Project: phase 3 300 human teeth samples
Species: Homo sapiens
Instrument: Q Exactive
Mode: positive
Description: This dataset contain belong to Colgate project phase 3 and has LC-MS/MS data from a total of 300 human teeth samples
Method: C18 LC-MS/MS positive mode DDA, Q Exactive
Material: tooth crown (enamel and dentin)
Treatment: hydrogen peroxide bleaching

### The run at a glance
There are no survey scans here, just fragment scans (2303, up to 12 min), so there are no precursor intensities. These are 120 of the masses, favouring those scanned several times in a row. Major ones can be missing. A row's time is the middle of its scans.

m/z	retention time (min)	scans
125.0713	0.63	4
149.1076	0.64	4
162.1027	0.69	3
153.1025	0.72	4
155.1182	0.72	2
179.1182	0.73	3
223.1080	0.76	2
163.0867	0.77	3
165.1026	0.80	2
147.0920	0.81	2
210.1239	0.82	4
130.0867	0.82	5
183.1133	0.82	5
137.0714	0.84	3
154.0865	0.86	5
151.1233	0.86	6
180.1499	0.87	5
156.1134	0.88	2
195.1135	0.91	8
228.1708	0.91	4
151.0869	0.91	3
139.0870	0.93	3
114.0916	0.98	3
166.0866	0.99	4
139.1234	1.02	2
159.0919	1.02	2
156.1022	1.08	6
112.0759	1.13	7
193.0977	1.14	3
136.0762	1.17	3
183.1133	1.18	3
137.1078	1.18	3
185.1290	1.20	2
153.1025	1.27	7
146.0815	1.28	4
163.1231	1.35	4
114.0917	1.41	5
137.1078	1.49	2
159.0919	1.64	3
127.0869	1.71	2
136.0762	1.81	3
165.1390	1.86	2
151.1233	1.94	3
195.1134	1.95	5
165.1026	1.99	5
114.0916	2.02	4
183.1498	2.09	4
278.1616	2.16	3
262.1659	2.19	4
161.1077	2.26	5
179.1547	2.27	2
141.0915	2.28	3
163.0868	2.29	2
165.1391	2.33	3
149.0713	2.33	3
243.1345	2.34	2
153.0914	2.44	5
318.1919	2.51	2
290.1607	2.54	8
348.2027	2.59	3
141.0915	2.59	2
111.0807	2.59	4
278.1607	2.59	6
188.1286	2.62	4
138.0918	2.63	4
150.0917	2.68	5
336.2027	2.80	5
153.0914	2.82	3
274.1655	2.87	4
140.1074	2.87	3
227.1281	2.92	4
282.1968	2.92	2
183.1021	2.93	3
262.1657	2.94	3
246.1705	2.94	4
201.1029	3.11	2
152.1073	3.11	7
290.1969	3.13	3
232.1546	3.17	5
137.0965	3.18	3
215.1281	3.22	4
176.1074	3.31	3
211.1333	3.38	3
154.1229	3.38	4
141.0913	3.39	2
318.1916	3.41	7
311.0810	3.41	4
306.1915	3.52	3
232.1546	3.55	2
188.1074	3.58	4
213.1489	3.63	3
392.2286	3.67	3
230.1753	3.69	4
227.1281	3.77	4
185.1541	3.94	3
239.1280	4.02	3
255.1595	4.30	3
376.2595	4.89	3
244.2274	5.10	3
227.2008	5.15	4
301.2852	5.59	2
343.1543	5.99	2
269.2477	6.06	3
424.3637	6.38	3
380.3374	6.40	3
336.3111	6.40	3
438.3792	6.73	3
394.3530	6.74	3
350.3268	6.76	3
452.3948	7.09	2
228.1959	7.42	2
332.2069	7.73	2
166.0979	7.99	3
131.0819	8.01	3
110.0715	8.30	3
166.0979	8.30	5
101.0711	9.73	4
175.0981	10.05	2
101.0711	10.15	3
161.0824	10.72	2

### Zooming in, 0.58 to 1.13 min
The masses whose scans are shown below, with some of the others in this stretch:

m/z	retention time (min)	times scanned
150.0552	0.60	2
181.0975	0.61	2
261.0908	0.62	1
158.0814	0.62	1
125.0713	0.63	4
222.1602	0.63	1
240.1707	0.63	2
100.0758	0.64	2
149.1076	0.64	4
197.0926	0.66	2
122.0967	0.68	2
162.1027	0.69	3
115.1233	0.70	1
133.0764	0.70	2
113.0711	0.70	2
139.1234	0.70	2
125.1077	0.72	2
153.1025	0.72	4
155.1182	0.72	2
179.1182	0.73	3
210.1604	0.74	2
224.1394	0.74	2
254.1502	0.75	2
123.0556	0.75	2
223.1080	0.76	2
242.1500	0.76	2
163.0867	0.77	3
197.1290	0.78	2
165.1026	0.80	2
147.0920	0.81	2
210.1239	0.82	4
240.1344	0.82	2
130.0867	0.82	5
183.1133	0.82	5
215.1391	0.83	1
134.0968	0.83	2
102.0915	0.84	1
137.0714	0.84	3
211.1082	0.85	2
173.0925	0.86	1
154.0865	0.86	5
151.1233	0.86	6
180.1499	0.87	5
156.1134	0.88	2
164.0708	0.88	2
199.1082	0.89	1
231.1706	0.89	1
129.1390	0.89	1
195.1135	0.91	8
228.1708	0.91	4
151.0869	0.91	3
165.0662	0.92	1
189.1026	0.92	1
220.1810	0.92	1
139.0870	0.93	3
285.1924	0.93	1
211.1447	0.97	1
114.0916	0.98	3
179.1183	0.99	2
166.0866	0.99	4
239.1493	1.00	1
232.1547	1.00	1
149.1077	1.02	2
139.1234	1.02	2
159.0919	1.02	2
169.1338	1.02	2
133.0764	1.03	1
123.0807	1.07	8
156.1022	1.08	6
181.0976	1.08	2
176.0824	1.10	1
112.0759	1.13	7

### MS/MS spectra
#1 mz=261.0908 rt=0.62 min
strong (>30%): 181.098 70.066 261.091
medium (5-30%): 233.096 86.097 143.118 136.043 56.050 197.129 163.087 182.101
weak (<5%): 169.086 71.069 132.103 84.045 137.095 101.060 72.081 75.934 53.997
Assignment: Assigned ions: 233.096 C9H17N2O3S+, 181.098 C9H13N2O2+, 70.066 C4H8N+. C10H17N2O4S+; most likely C10H16N2O4S as [M+H]+. No structure assigned. (p = 0.89).
Possible structures for C10H16N2O4S [M+H]+ (probability): 0.20 CS(=O)(=O)CCC1NC(=O)C2CCCN2C1=O (in silico) | 0.80 none of these

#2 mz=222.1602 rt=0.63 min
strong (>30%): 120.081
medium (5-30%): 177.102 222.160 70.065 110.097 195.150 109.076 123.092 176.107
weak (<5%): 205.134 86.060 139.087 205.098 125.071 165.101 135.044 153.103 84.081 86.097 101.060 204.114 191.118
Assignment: Assigned ions: 195.150 C11H19N2O+, 177.102 C10H13N2O+, 120.081 C8H10N+, 110.097 C7H12N+, 109.076 C6H9N2+, 70.065 C4H8N+. Composition C12H20N3O+; not identified further. (p = 0.90)

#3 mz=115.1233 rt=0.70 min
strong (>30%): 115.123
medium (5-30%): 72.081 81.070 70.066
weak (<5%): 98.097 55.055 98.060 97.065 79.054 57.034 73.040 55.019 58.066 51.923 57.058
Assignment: Assigned product ions: 72.081 C4H10N+, 70.066 C4H8N+. C6H15N2+; most likely C6H14N2 as [M+H]+. No structure assigned. (p = 0.98).
Possible structures for C6H14N2 [M+H]+ (probability): 0.44 1,2-Cyclohexanediamine, NC1CCCCC1N | 0.03 cyclohexane-1,4-diamine, NC1CCC(N)CC1 | 0.53 none of these

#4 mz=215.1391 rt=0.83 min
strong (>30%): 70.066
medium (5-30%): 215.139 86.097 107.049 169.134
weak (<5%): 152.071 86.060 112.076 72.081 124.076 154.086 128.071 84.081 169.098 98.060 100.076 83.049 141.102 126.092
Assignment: Assigned ions: 169.134 C9H17N2O+, 126.092 C7H12NO+, 86.097 C5H12N+, 84.081 C5H10N+, 72.081 C4H10N+, 70.066 C4H8N+. Tentative: H-Pro-Val-OH (C10H18N2O3, [M+H]+), CC(C)C(NC(=O)C1CCCN1)C(=O)O, or a close isomer.

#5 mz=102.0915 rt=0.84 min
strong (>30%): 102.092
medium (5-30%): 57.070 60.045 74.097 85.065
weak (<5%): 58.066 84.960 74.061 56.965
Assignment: Fragments: 85.065 C5H9O+, 74.097 C4H12N+, 74.061 C3H8NO+, 60.045 C2H6NO+, 58.066 C3H8N+, 57.070 C4H9+. Composition C5H12NO+; not identified further. (p = 1.00)

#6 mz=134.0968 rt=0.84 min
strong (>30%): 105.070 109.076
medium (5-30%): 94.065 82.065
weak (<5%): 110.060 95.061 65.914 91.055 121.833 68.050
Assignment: Assigned product ions: 105.070 C8H9+, 94.065 C6H8N+. Composition C9H12N+; not identified further. May be an in-source fragment. (p = 0.96)

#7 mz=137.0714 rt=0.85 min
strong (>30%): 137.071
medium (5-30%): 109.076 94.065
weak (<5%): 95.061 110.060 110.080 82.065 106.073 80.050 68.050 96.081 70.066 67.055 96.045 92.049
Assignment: Fragment formulas: 110.060 C6H8NO+, 109.076 C6H9N2+, 95.061 C5H7N2+, 94.065 C6H8N+. Composition C7H9N2O+; not identified further. (p = 1.00)

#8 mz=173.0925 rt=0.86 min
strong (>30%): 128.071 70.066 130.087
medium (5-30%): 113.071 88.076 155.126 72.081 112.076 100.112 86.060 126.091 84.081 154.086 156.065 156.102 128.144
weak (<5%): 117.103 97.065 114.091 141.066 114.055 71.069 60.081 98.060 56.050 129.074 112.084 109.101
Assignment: C7H13N2O3+; most likely C7H12N2O3 as [M+H]+. No structure assigned. (p = 0.96). Class: Carboxylic acids and derivatives.
Possible structures for C7H12N2O3 [M+H]+ (probability): 0.37 methyl (2S)-1-carbamoylpyrrolidine-2-carboxylate, COC(=O)C1CCCN1C(N)=O | 0.63 none of these

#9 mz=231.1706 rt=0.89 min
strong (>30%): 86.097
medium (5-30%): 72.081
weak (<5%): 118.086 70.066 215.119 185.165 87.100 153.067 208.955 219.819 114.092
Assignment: Tentatively H-Ile-Val-OH, CCC(C)C(N)C(=O)NC(C(=O)O)C(C)C or a related isomer (C11H22N2O3, [M+H]+). (p = 0.51)

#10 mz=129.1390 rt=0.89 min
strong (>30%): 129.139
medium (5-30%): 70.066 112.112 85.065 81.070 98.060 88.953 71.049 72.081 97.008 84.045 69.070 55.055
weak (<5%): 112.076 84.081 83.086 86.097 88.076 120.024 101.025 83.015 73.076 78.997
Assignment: Mass differences fit NH3 to 112.112, C2H7N to 84.081, C3H9N to 70.066. Assigned product ions: 112.112 C7H14N+, 70.066 C4H8N+. C7H17N2+; most likely C7H16N2 as [M+H]+. No structure assigned. (p = 0.87)

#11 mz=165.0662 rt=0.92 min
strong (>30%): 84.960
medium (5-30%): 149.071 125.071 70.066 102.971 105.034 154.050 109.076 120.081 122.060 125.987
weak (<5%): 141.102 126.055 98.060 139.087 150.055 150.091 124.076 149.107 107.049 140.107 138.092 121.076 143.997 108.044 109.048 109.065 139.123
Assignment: Composition C8H9N2O2+; not identified further. This scan alone may not settle the call. Some main peaks are unassigned, so the spectrum may be mixed.

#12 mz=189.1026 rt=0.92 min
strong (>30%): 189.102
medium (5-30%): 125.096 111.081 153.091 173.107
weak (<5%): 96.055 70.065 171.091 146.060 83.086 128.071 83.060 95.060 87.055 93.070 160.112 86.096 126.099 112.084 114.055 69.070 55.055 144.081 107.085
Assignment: Mass differences fit H2O to 171.091, CH3NO to 144.081. Fragments: 111.081 C7H11O+, 70.065 C4H8N+. Composition C11H13N2O+; not identified further.

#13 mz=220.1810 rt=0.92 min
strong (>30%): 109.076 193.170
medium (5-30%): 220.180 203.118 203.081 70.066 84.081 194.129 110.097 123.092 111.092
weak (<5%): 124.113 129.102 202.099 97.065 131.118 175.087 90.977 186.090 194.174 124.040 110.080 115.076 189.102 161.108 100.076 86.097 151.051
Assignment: Mass differences fit HCN to 193.170. Fragments: 193.170 C12H21N2+, 109.076 C6H9N2+. Ion formula probably C13H22N3+. (p = 0.70)

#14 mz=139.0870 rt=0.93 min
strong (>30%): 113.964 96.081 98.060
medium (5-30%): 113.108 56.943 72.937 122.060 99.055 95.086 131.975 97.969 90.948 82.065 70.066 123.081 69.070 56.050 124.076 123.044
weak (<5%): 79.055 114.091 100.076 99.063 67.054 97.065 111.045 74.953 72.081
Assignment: Mass differences fit NH3 to 122.060, HNCO to 96.081. Fragments: 98.060 C5H8NO+, 96.081 C6H10N+. Ion formula probably C7H11N2O+. Some main peaks are unassigned, so the spectrum may be mixed.

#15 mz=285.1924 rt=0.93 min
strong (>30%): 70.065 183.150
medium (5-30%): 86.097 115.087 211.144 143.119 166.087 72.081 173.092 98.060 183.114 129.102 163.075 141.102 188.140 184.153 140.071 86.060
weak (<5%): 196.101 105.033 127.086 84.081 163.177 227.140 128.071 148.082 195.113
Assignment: Fragments: 211.144 C11H19N2O2+, 183.150 C10H19N2O+, 143.119 C7H15N2O+, 115.087 C5H11N2O+, 86.097 C5H12N+, 70.065 C4H8N+. Tentatively Melanocyte-inhibiting factor, CC(C)CC(NC(=O)C1CCCN1)C(=O)NCC(N)=O or a related isomer (C13H24N4O3, [M+H]+). (p = 0.69).
Possible structures for C13H24N4O3 [M+H]+ (probability): 0.21 Melanocyte-inhibiting factor, CC(C)CC(NC(=O)C1CCCN1)C(=O)NCC(N)=O | 0.79 none of these

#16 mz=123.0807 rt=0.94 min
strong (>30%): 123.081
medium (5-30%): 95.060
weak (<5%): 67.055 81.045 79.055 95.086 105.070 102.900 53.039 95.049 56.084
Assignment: Mass differences fit H2O to 105.070, CO to 95.086, C2H4 to 95.049. Fragment formulas: 95.086 C7H11+, 79.055 C6H7+, 67.055 C5H7+. C8H11O+; most likely C8H10O as [M+H]+. No structure assigned. (p = 0.92)

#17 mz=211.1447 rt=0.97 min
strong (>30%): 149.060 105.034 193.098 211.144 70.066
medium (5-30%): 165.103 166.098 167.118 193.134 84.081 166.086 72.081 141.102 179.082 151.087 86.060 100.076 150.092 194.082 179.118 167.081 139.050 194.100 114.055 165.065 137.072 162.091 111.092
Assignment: Mass differences fit H2O to 193.134, C2H7N to 166.086, C2H6O to 165.103. Assigned ions: 105.034 C7H5O+, 70.066 C4H8N+. Composition C11H19N2O2+; not identified further. (p = 0.99)

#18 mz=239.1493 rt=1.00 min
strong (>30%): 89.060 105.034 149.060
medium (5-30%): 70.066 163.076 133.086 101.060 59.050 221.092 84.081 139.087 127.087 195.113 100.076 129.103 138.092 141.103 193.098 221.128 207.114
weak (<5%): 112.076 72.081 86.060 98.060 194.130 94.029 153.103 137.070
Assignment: Low-mass fragments fit 133.086 C6H13O3+, 89.060 C4H9O2+, 84.081 C5H10N+, 70.066 C4H8N+, 59.050 C3H7O+. Commonly read as 133.086 (polyethylene glycol unit), 89.060 (polyethylene glycol unit), 70.066 (proline immonium), though other structures fit.

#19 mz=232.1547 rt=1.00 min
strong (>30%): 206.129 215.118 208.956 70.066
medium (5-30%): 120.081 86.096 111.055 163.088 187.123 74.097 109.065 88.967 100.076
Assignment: Mass differences fit C6H10O4 to 86.096. Low-mass fragments fit 100.076 C5H10NO+, 86.096 C5H12N+, 74.097 C4H12N+, 70.066 C4H8N+. Commonly read as 86.096 (leucine or isoleucine immonium), 70.066 (proline immonium), though other structures fit.

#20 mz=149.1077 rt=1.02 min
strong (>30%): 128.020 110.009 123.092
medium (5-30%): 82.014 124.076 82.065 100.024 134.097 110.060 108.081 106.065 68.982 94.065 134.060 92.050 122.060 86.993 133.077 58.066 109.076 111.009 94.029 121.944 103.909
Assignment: Composition C9H13N2+; not identified further. This scan alone may not settle the call. Some main peaks are unassigned, so the spectrum may be mixed.

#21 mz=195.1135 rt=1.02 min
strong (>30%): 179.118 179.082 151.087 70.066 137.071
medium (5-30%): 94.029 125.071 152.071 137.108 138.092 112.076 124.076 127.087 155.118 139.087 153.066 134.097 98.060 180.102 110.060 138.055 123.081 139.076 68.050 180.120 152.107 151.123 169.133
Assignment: Mass differences fit C3H6 to 153.066. C10H15N2O2+; most likely C10H14N2O2 as [M+H]+. No structure assigned. This scan alone may not settle the call. (p = 0.70)

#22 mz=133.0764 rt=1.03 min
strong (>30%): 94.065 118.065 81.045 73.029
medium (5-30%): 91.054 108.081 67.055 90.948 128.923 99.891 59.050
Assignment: Peaks explained: 94.065 C6H8N+, 91.054 C7H7+, 81.045 C4H5N2+, 67.055 C5H7+. Ion formula probably C8H9N2+. (p = 0.78)

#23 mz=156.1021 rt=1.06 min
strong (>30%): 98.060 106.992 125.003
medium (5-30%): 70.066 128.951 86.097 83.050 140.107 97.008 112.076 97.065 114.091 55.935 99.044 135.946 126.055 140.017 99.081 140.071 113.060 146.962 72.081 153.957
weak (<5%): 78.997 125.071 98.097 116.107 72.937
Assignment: Fragments: 112.076 C6H10NO+, 98.060 C5H8NO+, 97.065 C6H9O+, 86.097 C5H12N+, 83.050 C5H7O+, 70.066 C4H8N+. C8H14NO2+; most likely C8H13NO2 as [M+H]+. No structure assigned. (p = 0.85)

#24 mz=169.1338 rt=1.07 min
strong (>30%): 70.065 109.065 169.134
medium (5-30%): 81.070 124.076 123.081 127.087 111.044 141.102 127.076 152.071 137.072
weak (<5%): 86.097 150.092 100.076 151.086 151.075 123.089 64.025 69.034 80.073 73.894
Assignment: Mass differences fit C2H4 to 141.102, C3H6 to 127.087, C2H7N to 124.076. Peaks explained: 127.087 C6H11N2O+, 124.076 C7H10NO+, 123.081 C8H11O+, 109.065 C7H9O+, 81.070 C6H9+, 70.065 C4H8N+. C9H17N2O+; most likely C9H16N2O as [M+H]+. No structure assigned. (p = 0.87)

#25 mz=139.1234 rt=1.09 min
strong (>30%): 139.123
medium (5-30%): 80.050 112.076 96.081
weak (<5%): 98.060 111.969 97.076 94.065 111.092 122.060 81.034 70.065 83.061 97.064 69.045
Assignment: Mass differences fit C2H4 to 111.092, C3H6 to 97.076, C2H7N to 94.065, C3H9N to 80.050. Fragment formulas: 111.092 C6H11N2+, 97.076 C5H9N2+, 96.081 C6H10N+, 94.065 C6H8N+, 80.050 C5H6N+, 70.065 C4H8N+. Ion formula probably C8H15N2+. (p = 0.55)

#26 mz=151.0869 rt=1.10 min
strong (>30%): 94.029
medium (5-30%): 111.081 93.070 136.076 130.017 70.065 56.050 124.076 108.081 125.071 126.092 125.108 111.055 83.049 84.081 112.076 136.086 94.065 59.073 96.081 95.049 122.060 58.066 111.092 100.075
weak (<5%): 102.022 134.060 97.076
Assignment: Mass differences fit HCN to 124.076, HNCO to 108.081. Fragment formulas: 111.081 C7H11O+, 94.029 C5H4NO+, 93.070 C7H9+. C8H11N2O+; most likely C8H10N2O as [M+H]+. No structure assigned. (p = 0.76)

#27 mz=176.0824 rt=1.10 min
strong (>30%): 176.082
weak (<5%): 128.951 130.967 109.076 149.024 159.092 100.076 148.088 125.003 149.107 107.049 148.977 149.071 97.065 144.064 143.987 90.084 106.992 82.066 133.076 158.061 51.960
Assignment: Mass differences fit HCN to 149.071, CO to 148.088, HNCO to 133.076. Ion formula probably C9H10N3O+. This scan alone may not settle the call.

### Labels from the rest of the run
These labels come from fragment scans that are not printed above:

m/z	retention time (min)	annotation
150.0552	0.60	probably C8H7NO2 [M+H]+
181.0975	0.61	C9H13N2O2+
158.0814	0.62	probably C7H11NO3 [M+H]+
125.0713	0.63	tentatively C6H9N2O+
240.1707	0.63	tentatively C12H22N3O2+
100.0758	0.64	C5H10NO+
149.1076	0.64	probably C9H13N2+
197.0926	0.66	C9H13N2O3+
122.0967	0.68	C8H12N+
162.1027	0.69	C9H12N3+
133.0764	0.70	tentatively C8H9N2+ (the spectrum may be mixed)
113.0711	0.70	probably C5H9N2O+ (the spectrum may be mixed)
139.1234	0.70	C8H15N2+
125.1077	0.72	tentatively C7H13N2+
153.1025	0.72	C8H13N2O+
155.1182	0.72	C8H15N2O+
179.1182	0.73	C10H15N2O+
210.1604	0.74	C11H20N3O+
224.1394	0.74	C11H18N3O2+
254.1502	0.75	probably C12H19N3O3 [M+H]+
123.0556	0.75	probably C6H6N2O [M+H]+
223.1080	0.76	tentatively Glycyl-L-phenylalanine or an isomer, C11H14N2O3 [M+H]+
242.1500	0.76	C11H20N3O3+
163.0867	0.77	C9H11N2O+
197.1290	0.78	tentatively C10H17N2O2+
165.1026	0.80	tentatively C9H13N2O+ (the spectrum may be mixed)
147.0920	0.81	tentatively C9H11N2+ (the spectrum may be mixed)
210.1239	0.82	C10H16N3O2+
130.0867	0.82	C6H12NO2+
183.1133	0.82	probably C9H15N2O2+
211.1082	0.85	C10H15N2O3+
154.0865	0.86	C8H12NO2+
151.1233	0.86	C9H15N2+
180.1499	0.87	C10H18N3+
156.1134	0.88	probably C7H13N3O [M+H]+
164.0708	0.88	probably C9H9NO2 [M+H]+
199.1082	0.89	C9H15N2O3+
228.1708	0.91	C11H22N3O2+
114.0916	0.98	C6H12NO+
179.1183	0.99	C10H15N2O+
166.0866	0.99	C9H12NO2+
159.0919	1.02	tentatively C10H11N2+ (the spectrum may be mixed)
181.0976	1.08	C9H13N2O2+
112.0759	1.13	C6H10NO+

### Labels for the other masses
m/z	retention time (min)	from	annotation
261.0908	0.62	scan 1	probably C10H16N2O4S [M+H]+
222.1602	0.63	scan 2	C12H20N3O+
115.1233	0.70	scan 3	probably C6H14N2 [M+H]+
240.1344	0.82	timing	probably [M+NH4]+ of the molecule that gives 223.1080 (tentatively Glycyl-L-phenylalanine or an isomer)
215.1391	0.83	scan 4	tentatively H-Pro-Val-OH or an isomer, C10H18N2O3 [M+H]+
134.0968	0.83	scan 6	C9H12N+
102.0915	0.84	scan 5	C5H12NO+
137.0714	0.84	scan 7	C7H9N2O+
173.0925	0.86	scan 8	probably C7H12N2O3 [M+H]+
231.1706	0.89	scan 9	tentatively H-Ile-Val-OH or an isomer, C11H22N2O3 [M+H]+
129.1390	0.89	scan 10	probably C7H16N2 [M+H]+
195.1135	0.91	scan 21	probably C10H14N2O2 [M+H]+
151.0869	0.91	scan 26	probably C8H10N2O [M+H]+
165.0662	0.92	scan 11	probably C8H9N2O2+ (the spectrum may be mixed)
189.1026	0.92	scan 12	probably C11H13N2O+
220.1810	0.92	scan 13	tentatively C13H22N3+
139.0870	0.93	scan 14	tentatively C7H11N2O+ (the spectrum may be mixed)
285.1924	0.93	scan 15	tentatively Melanocyte-inhibiting factor or an isomer, C13H24N4O3 [M+H]+
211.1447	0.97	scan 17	C11H19N2O2+
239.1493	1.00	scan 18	no label
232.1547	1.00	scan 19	no label
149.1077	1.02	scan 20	probably C9H13N2+ (the spectrum may be mixed)
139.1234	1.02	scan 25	tentatively C8H15N2+
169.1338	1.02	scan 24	probably C9H16N2O [M+H]+
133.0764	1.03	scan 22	tentatively C8H9N2+
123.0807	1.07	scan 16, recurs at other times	probably C8H10O [M+H]+ (perhaps background, or a peak's tail)
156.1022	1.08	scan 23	probably C8H13NO2 [M+H]+
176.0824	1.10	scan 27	tentatively C9H10N3O+

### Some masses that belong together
- At 0.76 min, 2 masses probably come from one molecule, tentatively Glycyl-L-phenylalanine or an isomer (C11H14N2O3): 223.1080 [M+H]+ and 240.1344 [M+NH4]+.